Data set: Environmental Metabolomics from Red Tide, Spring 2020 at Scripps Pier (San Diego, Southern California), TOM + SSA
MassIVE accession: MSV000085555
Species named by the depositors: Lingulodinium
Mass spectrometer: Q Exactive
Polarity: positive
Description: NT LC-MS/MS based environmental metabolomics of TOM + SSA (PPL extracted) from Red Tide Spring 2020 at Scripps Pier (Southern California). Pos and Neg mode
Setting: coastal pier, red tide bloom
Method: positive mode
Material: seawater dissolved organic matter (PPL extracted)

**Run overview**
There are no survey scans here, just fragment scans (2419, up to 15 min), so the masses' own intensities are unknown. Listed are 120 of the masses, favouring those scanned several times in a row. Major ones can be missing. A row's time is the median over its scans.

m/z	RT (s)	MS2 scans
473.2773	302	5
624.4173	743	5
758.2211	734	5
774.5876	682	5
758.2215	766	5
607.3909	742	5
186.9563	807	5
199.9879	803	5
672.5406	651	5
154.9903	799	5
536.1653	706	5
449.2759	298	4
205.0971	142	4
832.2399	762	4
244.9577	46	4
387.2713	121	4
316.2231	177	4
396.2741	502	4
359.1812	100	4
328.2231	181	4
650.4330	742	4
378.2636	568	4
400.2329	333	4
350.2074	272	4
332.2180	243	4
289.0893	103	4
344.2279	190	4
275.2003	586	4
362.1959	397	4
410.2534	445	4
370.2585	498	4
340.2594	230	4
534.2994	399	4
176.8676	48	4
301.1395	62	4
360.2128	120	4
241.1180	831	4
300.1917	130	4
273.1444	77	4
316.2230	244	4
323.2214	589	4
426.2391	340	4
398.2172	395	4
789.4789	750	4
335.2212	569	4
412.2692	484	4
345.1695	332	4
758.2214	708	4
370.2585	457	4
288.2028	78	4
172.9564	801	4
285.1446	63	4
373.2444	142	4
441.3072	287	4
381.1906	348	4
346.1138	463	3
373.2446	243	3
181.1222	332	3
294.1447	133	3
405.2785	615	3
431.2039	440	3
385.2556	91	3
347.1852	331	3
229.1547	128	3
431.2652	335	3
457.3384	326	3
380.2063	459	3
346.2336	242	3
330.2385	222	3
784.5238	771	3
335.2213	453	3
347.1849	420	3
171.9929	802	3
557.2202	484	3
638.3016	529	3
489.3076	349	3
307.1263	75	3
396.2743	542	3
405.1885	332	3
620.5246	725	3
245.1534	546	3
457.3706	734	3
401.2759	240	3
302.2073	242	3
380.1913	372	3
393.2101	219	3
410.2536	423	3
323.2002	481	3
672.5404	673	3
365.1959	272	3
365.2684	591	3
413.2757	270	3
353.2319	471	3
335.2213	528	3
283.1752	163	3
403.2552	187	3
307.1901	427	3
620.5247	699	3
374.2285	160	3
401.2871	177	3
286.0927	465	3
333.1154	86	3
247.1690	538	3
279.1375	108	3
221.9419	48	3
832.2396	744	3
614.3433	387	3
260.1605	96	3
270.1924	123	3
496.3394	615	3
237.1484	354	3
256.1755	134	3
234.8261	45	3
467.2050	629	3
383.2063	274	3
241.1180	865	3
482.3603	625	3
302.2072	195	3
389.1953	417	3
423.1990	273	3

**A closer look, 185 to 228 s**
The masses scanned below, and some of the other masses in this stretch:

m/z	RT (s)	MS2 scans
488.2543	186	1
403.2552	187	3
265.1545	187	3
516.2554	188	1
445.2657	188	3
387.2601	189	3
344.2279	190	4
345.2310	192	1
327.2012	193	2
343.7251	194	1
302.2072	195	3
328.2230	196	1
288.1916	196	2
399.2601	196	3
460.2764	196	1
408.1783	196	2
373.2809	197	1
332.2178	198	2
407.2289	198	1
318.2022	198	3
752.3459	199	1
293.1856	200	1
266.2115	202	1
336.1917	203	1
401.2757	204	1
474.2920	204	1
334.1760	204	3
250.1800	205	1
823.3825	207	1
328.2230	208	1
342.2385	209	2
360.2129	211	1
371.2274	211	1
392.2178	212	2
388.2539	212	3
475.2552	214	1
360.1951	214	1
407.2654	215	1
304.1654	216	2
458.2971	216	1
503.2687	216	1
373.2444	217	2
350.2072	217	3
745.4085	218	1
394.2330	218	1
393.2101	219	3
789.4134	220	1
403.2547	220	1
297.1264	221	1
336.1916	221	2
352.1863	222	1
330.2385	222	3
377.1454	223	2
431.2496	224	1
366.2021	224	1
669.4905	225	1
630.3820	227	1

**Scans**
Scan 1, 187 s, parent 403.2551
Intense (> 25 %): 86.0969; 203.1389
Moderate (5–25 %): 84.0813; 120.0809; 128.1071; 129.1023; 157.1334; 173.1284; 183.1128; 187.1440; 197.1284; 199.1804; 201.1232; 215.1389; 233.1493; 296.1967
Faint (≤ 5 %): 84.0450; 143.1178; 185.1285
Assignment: Likely formula C18H34N4O6 ([M+H]+, ion C18H35N4O6+). (p = 0.97).
Assigned peaks:
296.1967 = C15H26N3O3+
233.1493 = C10H21N2O4+
215.1389 = C10H19N2O3+
203.1389 = C9H19N2O3+
201.1232 = C9H17N2O3+
199.1804 = C11H23N2O+
197.1284 = C10H17N2O2+
187.1440 = C9H19N2O2+
185.1285 = C9H17N2O2+
183.1128 = C9H15N2O2+
173.1284 = C8H17N2O2+
157.1334 = C8H17N2O+
143.1178 = C7H15N2O+
129.1023 = C6H13N2O+
128.1071 = C7H14NO+
120.0809 = C8H10N+
86.0969 = C5H12N+
84.0813 = C5H10N+
84.0450 = C4H6NO+

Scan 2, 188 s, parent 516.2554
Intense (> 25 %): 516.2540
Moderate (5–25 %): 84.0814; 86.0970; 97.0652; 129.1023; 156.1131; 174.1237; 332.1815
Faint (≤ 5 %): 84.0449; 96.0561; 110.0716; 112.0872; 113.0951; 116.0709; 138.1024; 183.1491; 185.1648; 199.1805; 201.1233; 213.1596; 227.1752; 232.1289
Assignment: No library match. Ranked ion formulas (unconfirmed): C23H38N3O10+, score 0.11. Fragments with one fitting formula: 174.1237 C7H16N3O2+, 156.1131 C7H14N3O+, 138.1024 C7H12N3+, 129.1023 C6H13N2O+, 116.0709 C5H10NO2+, 112.0872 C5H10N3+, 110.0716 C5H8N3+, 97.0652 C6H9O+, 96.0561 C4H6N3+, 86.0970 C5H12N+, 84.0814 C5H10N+, 84.0449 C4H6NO+. Often a marker: 110.0716 (histidine immonium), 86.0970 (leucine or isoleucine immonium), 84.0814 (lysine or pipecolate immonium); isomers are possible.

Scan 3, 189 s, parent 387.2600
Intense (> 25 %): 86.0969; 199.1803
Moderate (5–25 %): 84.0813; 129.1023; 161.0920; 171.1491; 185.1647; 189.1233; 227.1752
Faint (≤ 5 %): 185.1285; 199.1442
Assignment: Likely formula C18H34N4O5 ([M+H]+, ion C18H35N4O5+). (p = 0.98). Class: Polypeptides.
Assigned peaks:
227.1752 = C12H23N2O2+
199.1803 = C11H23N2O+
199.1442 = C10H19N2O2+
189.1233 = C8H17N2O3+
185.1647 = C10H21N2O+
185.1285 = C9H17N2O2+
171.1491 = C9H19N2O+
161.0920 = C6H13N2O3+
129.1023 = C6H13N2O+
86.0969 = C5H12N+
84.0813 = C5H10N+

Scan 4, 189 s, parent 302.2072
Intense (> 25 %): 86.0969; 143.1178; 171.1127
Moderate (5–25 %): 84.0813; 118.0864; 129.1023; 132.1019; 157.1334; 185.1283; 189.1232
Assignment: Likely formula C14H27N3O4 ([M+H]+, ion C14H28N3O4+). (p = 1.00).
Chance of each structure for C14H27N3O4 [M+H]+:
9% Ala-Val-Leu, CC(C)CC(NC(=O)C(NC(=O)C(C)N)C(C)C)C(=O)O
6% Ala-Val-Ile, CCC(C)C(NC(=O)C(NC(=O)C(C)N)C(C)C)C(=O)O
85% not listed
Assigned peaks:
189.1232 = C8H17N2O3+
185.1283 = C9H17N2O2+
171.1127 = C8H15N2O2+
157.1334 = C8H17N2O+
143.1178 = C7H15N2O+
132.1019 = C6H14NO2+
129.1023 = C6H13N2O+
118.0864 = C5H12NO2+
86.0969 = C5H12N+
84.0813 = C5H10N+

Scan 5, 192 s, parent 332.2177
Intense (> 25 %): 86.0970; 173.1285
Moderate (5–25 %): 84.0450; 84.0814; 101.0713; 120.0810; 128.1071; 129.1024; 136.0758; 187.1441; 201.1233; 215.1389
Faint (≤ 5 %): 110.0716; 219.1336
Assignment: Likely formula C15H29N3O5 ([M+H]+, ion C15H30N3O5+). (p = 0.97).
Chance of each structure for C15H29N3O5 [M+H]+:
13% Thr-Val-Ile, CCC(C)C(NC(=O)C(NC(=O)C(N)C(C)O)C(C)C)C(=O)O
11% Thr-Val-Leu, CC(C)CC(NC(=O)C(NC(=O)C(N)C(C)O)C(C)C)C(=O)O
76% not listed
Assigned peaks:
219.1336 = C9H19N2O4+
215.1389 = C10H19N2O3+
201.1233 = C9H17N2O3+
187.1441 = C9H19N2O2+
173.1285 = C8H17N2O2+
136.0758 = C8H10NO+
129.1024 = C6H13N2O+
128.1071 = C7H14NO+
120.0810 = C8H10N+
110.0716 = C5H8N3+
101.0713 = C4H9N2O+
86.0970 = C5H12N+
84.0814 = C5H10N+
84.0450 = C4H6NO+

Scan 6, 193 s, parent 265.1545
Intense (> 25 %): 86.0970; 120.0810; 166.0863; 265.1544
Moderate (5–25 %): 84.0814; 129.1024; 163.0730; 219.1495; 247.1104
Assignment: Ion formula C14H21N2O3+; adduct and structure open. (p = 1.00). Class: Carboxylic acids and derivatives.
Assigned peaks:
265.1544 = C14H21N2O3+ precursor
219.1495 = C13H19N2O+ loss of CH2O2
166.0863 = C9H12NO2+ loss of C5H9NO
129.1024 = C6H13N2O+
120.0810 = C8H10N+
86.0970 = C5H12N+
84.0814 = C5H10N+

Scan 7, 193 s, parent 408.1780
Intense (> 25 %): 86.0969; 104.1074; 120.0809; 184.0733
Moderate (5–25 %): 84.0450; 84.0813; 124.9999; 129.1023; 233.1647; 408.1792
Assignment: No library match. No confident formula. Fragments with one fitting formula: 129.1023 C6H13N2O+, 120.0809 C8H10N+, 104.1074 C5H14NO+, 86.0969 C5H12N+, 84.0813 C5H10N+, 84.0450 C4H6NO+. Often a marker: 120.0809 (phenylalanine immonium), 104.1074 (choline); isomers are possible.

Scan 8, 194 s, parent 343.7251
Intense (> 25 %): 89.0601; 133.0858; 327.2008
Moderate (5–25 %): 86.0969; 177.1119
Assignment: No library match. No confident formula. Fragments with one fitting formula: 133.0858 C6H13O3+, 89.0601 C4H9O2+, 86.0969 C5H12N+. Often a marker: 133.0858 (polyethylene glycol unit), 89.0601 (polyethylene glycol unit), 86.0969 (leucine or isoleucine immonium); isomers are possible.

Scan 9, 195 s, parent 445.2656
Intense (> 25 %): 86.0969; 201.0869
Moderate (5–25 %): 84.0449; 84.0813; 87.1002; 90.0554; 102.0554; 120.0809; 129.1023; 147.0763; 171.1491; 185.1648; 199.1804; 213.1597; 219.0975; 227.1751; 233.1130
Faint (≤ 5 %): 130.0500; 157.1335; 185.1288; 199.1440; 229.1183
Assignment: Likely formula C20H36N4O7 ([M+H]+, ion C20H37N4O7+). (p = 0.98).
Assigned peaks:
233.1130 = C9H17N2O5+
229.1183 = C10H17N2O4+
227.1751 = C12H23N2O2+
219.0975 = C8H15N2O5+
213.1597 = C11H21N2O2+
201.0869 = C8H13N2O4+
199.1804 = C11H23N2O+
199.1440 = C10H19N2O2+
185.1648 = C10H21N2O+
185.1288 = C9H17N2O2+
171.1491 = C9H19N2O+
157.1335 = C8H17N2O+
147.0763 = C5H11N2O3+
130.0500 = C5H8NO3+
129.1023 = C6H13N2O+
120.0809 = C8H10N+
102.0554 = C4H8NO2+
90.0554 = C3H8NO2+
86.0969 = C5H12N+
84.0813 = C5H10N+
84.0449 = C4H6NO+

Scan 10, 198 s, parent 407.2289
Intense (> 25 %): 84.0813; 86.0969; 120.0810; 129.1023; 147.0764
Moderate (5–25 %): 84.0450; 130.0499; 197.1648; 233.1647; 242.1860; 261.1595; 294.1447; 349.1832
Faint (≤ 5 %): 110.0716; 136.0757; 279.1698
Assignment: [M+H]+ of C20H30N4O5; a weak lead is Phe-Leu-Gln, CC(C)CC(NC(=O)C(N)Cc1ccccc1)C(=O)NC(CCC(N)=O)C(=O)O or something close to it. (p = 0.51).
Assigned peaks:
294.1447 = C14H20N3O4+
279.1698 = C15H23N2O3+
261.1595 = C15H21N2O2+
242.1860 = C12H24N3O2+
233.1647 = C14H21N2O+
197.1648 = C11H21N2O+
147.0764 = C5H11N2O3+
136.0757 = C8H10NO+
130.0499 = C5H8NO3+
129.1023 = C6H13N2O+
120.0810 = C8H10N+
110.0716 = C5H8N3+
86.0969 = C5H12N+
84.0813 = C5H10N+
84.0450 = C4H6NO+

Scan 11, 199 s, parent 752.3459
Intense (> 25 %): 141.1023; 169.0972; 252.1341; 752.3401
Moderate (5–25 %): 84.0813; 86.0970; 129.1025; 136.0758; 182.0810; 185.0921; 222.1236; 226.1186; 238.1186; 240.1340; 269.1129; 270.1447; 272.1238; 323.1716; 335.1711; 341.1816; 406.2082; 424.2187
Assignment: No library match. No confident formula. Fragments with one fitting formula: 169.0972 C8H13N2O2+, 141.1023 C7H13N2O+, 136.0758 C8H10NO+, 129.1025 C6H13N2O+, 86.0970 C5H12N+, 84.0813 C5H10N+.

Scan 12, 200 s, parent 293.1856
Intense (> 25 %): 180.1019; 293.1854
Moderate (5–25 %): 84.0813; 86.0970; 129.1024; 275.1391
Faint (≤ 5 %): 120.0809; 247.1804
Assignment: Ion formula C16H25N2O3+; adduct and structure open. (p = 0.99).
Assigned peaks:
293.1854 = C16H25N2O3+ precursor
247.1804 = C15H23N2O+ loss of CH2O2
180.1019 = C10H14NO2+
129.1024 = C6H13N2O+
120.0809 = C8H10N+
86.0970 = C5H12N+
84.0813 = C5H10N+

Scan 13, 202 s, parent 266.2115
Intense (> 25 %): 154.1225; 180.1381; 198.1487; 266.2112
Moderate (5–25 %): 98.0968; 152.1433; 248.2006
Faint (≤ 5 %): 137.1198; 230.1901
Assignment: Ion formula C16H28NO2+; adduct and structure open. (p = 0.99).
Assigned peaks:
266.2112 = C16H28NO2+ precursor
248.2006 = C16H26NO+ loss of H2O
230.1901 = C16H24N+ loss of 2 H2O
198.1487 = C11H20NO2+ loss of C5H8
180.1381 = C11H18NO+ loss of C5H10O
154.1225 = C9H16NO+
152.1433 = C10H18N+
98.0968 = C6H12N+

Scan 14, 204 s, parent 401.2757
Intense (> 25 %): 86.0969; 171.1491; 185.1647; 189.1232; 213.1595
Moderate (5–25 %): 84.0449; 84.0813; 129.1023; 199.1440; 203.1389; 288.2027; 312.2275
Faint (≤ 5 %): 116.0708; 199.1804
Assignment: Likely formula C19H36N4O5 ([M+H]+, ion C19H37N4O5+). (p = 0.98).
Assigned peaks:
312.2275 = C16H30N3O3+ loss of C3H7NO2
213.1595 = C11H21N2O2+
203.1389 = C9H19N2O3+
199.1804 = C11H23N2O+
199.1440 = C10H19N2O2+
189.1232 = C8H17N2O3+
185.1647 = C10H21N2O+
171.1491 = C9H19N2O+
129.1023 = C6H13N2O+
116.0708 = C5H10NO2+
86.0969 = C5H12N+
84.0813 = C5H10N+
84.0449 = C4H6NO+

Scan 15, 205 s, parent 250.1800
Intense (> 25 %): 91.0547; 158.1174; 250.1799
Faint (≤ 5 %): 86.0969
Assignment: Ion formula C15H24NO2+; adduct and structure open. (p = 1.00).
Assigned peaks:
250.1799 = C15H24NO2+ precursor
158.1174 = C8H16NO2+ loss of C7H8
91.0547 = C7H7+
86.0969 = C5H12N+

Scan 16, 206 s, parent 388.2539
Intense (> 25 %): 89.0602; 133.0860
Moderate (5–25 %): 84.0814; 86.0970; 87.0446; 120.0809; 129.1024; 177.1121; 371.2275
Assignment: Ion formula C16H38NO9+; adduct and structure open. (p = 0.99). Class: Organooxygen compounds.
Assigned peaks:
371.2275 = C16H35O9+ loss of NH3
177.1121 = C8H17O4+
133.0860 = C6H13O3+
89.0602 = C4H9O2+
87.0446 = C4H7O2+

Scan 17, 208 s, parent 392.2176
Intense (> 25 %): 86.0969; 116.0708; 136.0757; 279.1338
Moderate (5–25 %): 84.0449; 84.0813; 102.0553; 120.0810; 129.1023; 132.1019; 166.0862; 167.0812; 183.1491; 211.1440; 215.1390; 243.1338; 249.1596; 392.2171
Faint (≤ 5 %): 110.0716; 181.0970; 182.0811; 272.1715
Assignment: [M+H]+ of C20H29N3O5; a weak lead is Ile-Pro-Tyr, CCC(C)C(N)C(=O)N1CCCC1C(=O)NC(Cc1ccc(O)cc1)C(=O)O or something close to it. (p = 0.50).
Assigned peaks:
392.2171 = C20H30N3O5+ precursor
279.1338 = C14H19N2O4+
249.1596 = C14H21N2O2+
243.1338 = C11H19N2O4+
215.1390 = C10H19N2O3+
211.1440 = C11H19N2O2+
183.1491 = C10H19N2O+
182.0811 = C9H12NO3+
181.0970 = C9H13N2O2+
167.0812 = C8H11N2O2+
166.0862 = C9H12NO2+
136.0757 = C8H10NO+
132.1019 = C6H14NO2+
129.1023 = C6H13N2O+
120.0810 = C8H10N+
116.0708 = C5H10NO2+
110.0716 = C5H8N3+
102.0553 = C4H8NO2+
86.0969 = C5H12N+
84.0813 = C5H10N+
84.0449 = C4H6NO+

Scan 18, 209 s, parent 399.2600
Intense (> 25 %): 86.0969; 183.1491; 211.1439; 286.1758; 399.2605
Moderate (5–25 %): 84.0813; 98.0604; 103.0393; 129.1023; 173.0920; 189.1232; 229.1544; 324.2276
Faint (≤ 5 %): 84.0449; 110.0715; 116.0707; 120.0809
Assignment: Likely formula C19H34N4O5 ([M+H]+, ion C19H35N4O5+). (p = 0.97).
Assigned peaks:
399.2605 = C19H35N4O5+ precursor
324.2276 = C17H30N3O3+ loss of C2H5NO2
286.1758 = C13H24N3O4+
229.1544 = C11H21N2O3+
211.1439 = C11H19N2O2+
189.1232 = C8H17N2O3+
183.1491 = C10H19N2O+
173.0920 = C7H13N2O3+
129.1023 = C6H13N2O+
120.0809 = C8H10N+
116.0707 = C5H10NO2+
110.0715 = C5H8N3+
103.0393 = C4H7O3+
98.0604 = C5H8NO+
86.0969 = C5H12N+
84.0813 = C5H10N+
84.0449 = C4H6NO+

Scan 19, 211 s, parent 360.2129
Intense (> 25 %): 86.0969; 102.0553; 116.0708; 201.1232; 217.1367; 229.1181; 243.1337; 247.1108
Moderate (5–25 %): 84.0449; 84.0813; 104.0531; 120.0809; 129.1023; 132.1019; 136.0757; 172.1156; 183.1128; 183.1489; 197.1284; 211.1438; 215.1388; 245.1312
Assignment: Likely formula C16H29N3O6 ([M+H]+, ion C16H30N3O6+). (p = 0.98).
Assigned peaks:
243.1337 = C11H19N2O4+
229.1181 = C10H17N2O4+
215.1388 = C10H19N2O3+
211.1438 = C11H19N2O2+
201.1232 = C9H17N2O3+
197.1284 = C10H17N2O2+
183.1489 = C10H19N2O+
183.1128 = C9H15N2O2+
136.0757 = C8H10NO+
132.1019 = C6H14NO2+
129.1023 = C6H13N2O+
120.0809 = C8H10N+
116.0708 = C5H10NO2+
102.0553 = C4H8NO2+
86.0969 = C5H12N+
84.0813 = C5H10N+
84.0449 = C4H6NO+

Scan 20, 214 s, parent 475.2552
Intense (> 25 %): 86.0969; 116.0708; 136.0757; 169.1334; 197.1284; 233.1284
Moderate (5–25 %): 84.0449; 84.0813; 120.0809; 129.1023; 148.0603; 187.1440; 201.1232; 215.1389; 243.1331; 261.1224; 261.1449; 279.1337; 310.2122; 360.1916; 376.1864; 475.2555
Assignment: Likely formula C24H34N4O6 ([M+H]+, ion C24H35N4O6+). (p = 1.00).
Chance of each structure for C24H34N4O6 [M+H]+:
15% CC(C)C(N)C(=O)N1CCCC1C(=O)NC(Cc1ccc(O)cc1)C(=O)N1CCCC1C(=O)O (in silico)
85% not listed
Assigned peaks:
475.2555 = C24H35N4O6+ precursor
376.1864 = C19H26N3O5+ loss of C5H9NO
360.1916 = C19H26N3O4+
310.2122 = C16H28N3O3+
279.1337 = C14H19N2O4+
261.1449 = C11H21N2O5+
233.1284 = C13H17N2O2+
215.1389 = C10H19N2O3+
201.1232 = C9H17N2O3+
197.1284 = C10H17N2O2+
187.1440 = C9H19N2O2+
169.1334 = C9H17N2O+
148.0603 = C5H10NO4+
136.0757 = C8H10NO+
129.1023 = C6H13N2O+
120.0809 = C8H10N+
116.0708 = C5H10NO2+
86.0969 = C5H12N+
84.0813 = C5H10N+
84.0449 = C4H6NO+

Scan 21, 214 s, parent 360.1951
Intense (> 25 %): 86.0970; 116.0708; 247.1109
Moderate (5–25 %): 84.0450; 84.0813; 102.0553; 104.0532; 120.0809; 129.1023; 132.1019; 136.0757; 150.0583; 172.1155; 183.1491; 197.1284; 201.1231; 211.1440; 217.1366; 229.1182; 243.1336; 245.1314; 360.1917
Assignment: Likely formula C16H29N3O4S ([M+H]+, ion C16H30N3O4S+). (p = 0.99).
Assigned peaks:
360.1917 = C16H30N3O4S+ precursor
247.1109 = C10H19N2O3S+
245.1314 = C11H21N2O2S+
243.1336 = C11H19N2O4+
229.1182 = C10H17N2O4+
217.1366 = C10H21N2OS+
211.1440 = C11H19N2O2+
201.1231 = C9H17N2O3+
197.1284 = C10H17N2O2+
183.1491 = C10H19N2O+
172.1155 = C9H18NS+
150.0583 = C5H12NO2S+
136.0757 = C8H10NO+
132.1019 = C6H14NO2+
129.1023 = C6H13N2O+
120.0809 = C8H10N+
116.0708 = C5H10NO2+
104.0532 = C4H10NS+
102.0553 = C4H8NO2+
86.0970 = C5H12N+
84.0813 = C5H10N+
84.0450 = C4H6NO+

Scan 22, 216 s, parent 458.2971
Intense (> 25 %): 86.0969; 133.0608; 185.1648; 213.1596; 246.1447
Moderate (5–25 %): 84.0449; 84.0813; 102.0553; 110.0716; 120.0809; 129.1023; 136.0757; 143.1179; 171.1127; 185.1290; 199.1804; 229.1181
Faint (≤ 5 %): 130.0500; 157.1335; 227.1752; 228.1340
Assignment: Likely formula C21H39N5O6 ([M+H]+, ion C21H40N5O6+). (p = 0.95).
Assigned peaks:
246.1447 = C10H20N3O4+
229.1181 = C10H17N2O4+
228.1340 = C10H18N3O3+
227.1752 = C12H23N2O2+
213.1596 = C11H21N2O2+
199.1804 = C11H23N2O+
185.1648 = C10H21N2O+
185.1290 = C9H17N2O2+
171.1127 = C8H15N2O2+
157.1335 = C8H17N2O+
143.1179 = C7H15N2O+
136.0757 = C8H10NO+
133.0608 = C4H9N2O3+
130.0500 = C5H8NO3+
129.1023 = C6H13N2O+
120.0809 = C8H10N+
110.0716 = C5H8N3+
102.0553 = C4H8NO2+
86.0969 = C5H12N+
84.0813 = C5H10N+
84.0449 = C4H6NO+

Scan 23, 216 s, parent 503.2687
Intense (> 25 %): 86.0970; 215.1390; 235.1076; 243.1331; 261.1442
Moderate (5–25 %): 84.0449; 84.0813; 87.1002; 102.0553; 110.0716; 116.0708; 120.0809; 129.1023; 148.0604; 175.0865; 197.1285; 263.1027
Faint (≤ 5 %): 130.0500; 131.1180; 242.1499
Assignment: Ion formula C22H39N4O9+; adduct and structure open. (p = 0.99). Class: Polypeptides.
Assigned peaks:
263.1027 = C13H15N2O4+
261.1442 = C11H21N2O5+
242.1499 = C11H20N3O3+
235.1076 = C12H15N2O3+
215.1390 = C10H19N2O3+
197.1285 = C10H17N2O2+
175.0865 = C10H11N2O+
148.0604 = C5H10NO4+
131.1180 = C6H15N2O+
130.0500 = C5H8NO3+
129.1023 = C6H13N2O+
120.0809 = C8H10N+
116.0708 = C5H10NO2+
110.0716 = C5H8N3+
102.0553 = C4H8NO2+
86.0970 = C5H12N+
84.0813 = C5H10N+
84.0449 = C4H6NO+

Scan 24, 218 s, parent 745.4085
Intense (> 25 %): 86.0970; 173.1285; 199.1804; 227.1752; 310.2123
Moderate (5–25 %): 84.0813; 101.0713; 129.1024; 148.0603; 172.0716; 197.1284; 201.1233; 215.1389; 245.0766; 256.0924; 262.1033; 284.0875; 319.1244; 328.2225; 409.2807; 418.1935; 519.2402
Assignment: Best ion formula, uncertain: C32H57N8O12+. (p = 0.61).
Assigned peaks:
519.2402 = C20H35N6O10+
310.2123 = C16H28N3O3+
284.0875 = C11H14N3O6+
262.1033 = C9H16N3O6+
256.0924 = C10H14N3O5+
245.0766 = C9H13N2O6+
227.1752 = C12H23N2O2+
215.1389 = C10H19N2O3+
201.1233 = C9H17N2O3+
199.1804 = C11H23N2O+
197.1284 = C10H17N2O2+
173.1285 = C8H17N2O2+
172.0716 = C6H10N3O3+
148.0603 = C5H10NO4+
129.1024 = C6H13N2O+
101.0713 = C4H9N2O+
86.0970 = C5H12N+
84.0813 = C5H10N+

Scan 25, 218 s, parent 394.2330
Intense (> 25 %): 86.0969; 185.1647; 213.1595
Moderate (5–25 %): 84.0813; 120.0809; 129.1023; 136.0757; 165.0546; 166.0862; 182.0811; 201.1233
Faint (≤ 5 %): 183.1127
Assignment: Likely formula C20H31N3O5 ([M+H]+, ion C20H32N3O5+). This scan alone may not settle the call. (p = 0.86).
Assigned peaks:
213.1595 = C11H21N2O2+
201.1233 = C9H17N2O3+
185.1647 = C10H21N2O+
183.1127 = C9H15N2O2+
182.0811 = C9H12NO3+
166.0862 = C9H12NO2+
165.0546 = C9H9O3+
136.0757 = C8H10NO+
129.1023 = C6H13N2O+
120.0809 = C8H10N+
86.0969 = C5H12N+
84.0813 = C5H10N+

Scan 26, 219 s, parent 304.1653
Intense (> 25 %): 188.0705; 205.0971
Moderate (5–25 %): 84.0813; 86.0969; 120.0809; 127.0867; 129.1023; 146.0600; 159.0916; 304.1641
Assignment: [M+H]+ of C16H21N3O3; a weak lead is Val-trp, CC(C)C(N)C(=O)NC(Cc1c[nH]c2ccccc12)C(=O)O or something close to it. (p = 0.63).
Assigned peaks:
304.1641 = C16H22N3O3+ precursor
205.0971 = C11H13N2O2+ loss of C5H9NO
188.0705 = C11H10NO2+
159.0916 = C10H11N2+
146.0600 = C9H8NO+
129.1023 = C6H13N2O+
127.0867 = C6H11N2O+
120.0809 = C8H10N+
86.0969 = C5H12N+
84.0813 = C5H10N+

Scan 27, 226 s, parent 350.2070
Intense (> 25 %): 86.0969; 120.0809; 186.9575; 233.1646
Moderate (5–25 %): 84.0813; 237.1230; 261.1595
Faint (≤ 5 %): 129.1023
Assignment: [M+H]+ of C18H27N3O4; a weak lead is Phe-Ile-Ala, CCC(C)C(NC(=O)C(N)Cc1ccccc1)C(=O)NC(C)C(=O)O or something close to it. (p = 0.51).
Chance of each structure for C18H27N3O4 [M+H]+:
6% Phe-Ile-Ala, CCC(C)C(NC(=O)C(N)Cc1ccccc1)C(=O)NC(C)C(=O)O
6% Leu-Phe-Ala, CC(C)CC(N)C(=O)NC(Cc1ccccc1)C(=O)NC(C)C(=O)O
4% Ile-Phe-Ala, CCC(C)C(N)C(=O)NC(Cc1ccccc1)C(=O)NC(C)C(=O)O
3% Phe-Ala-Ile, CCC(C)C(NC(=O)C(C)NC(=O)C(N)Cc1ccccc1)C(=O)O
81% not listed
Assigned peaks:
261.1595 = C15H21N2O2+ loss of C3H7NO2
237.1230 = C12H17N2O3+
233.1646 = C14H21N2O+
129.1023 = C6H13N2O+
120.0809 = C8H10N+
86.0969 = C5H12N+
84.0813 = C5H10N+

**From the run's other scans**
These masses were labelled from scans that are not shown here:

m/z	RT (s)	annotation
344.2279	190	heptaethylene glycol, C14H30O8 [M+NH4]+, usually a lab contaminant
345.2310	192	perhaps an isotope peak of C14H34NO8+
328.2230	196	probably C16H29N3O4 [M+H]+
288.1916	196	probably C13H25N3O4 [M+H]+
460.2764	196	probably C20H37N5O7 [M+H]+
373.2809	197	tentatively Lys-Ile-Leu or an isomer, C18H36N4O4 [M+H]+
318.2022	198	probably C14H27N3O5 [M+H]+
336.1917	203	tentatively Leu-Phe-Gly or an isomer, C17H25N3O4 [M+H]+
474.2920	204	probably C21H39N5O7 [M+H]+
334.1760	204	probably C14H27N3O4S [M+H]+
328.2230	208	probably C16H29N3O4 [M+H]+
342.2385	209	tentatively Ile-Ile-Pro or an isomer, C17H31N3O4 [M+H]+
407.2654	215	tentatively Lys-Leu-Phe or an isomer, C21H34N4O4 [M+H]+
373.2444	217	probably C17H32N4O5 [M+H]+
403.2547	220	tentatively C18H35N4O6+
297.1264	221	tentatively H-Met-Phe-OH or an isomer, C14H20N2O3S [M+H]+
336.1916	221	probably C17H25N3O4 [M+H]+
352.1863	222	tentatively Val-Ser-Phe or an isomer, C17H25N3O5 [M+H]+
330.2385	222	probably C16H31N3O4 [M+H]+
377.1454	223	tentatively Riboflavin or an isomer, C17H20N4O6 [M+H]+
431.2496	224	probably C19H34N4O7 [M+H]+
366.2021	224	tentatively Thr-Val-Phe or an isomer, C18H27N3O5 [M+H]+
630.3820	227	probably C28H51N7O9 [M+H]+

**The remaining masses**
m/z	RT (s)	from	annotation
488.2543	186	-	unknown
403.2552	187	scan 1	probably C18H34N4O6 [M+H]+
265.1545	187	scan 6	C14H21N2O3+
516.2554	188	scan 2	unknown
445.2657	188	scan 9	probably C20H36N4O7 [M+H]+
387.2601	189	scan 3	probably C18H34N4O5 [M+H]+
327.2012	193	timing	probably [M+H]+ of the molecule that gives 344.2279 (heptaethylene glycol), usually a lab contaminant
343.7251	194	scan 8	unknown
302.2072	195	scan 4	probably C14H27N3O4 [M+H]+
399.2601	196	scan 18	probably C19H34N4O5 [M+H]+
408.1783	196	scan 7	unknown
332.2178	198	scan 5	probably C15H29N3O5 [M+H]+
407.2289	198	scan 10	tentatively Phe-Leu-Gln or an isomer, C20H30N4O5 [M+H]+
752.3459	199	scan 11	unknown
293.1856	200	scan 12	C16H25N2O3+
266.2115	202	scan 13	C16H28NO2+
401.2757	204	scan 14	probably C19H36N4O5 [M+H]+
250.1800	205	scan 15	C15H24NO2+
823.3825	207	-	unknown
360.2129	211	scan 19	probably C16H29N3O6 [M+H]+
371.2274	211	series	probably a PEG-type polymer or detergent, one of a series 44.026 Da apart in neutral mass
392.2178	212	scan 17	tentatively Ile-Pro-Tyr or an isomer, C20H29N3O5 [M+H]+
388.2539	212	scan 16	C16H38NO9+
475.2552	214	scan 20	probably C24H34N4O6 [M+H]+
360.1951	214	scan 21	probably C16H29N3O4S [M+H]+
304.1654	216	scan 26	tentatively Val-trp or an isomer, C16H21N3O3 [M+H]+
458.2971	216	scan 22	probably C21H39N5O6 [M+H]+
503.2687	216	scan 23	C22H39N4O9+
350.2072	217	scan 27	tentatively Phe-Ile-Ala or an isomer, C18H27N3O4 [M+H]+
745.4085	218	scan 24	tentatively C32H57N8O12+
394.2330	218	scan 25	probably C20H31N3O5 [M+H]+
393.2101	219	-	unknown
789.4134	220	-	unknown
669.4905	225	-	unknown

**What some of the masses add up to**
- At 190 s, 2 masses probably come from one molecule, heptaethylene glycol (C14H30O8), usually a lab contaminant: 344.2279 [M+NH4]+ and 327.2012 [M+H]+.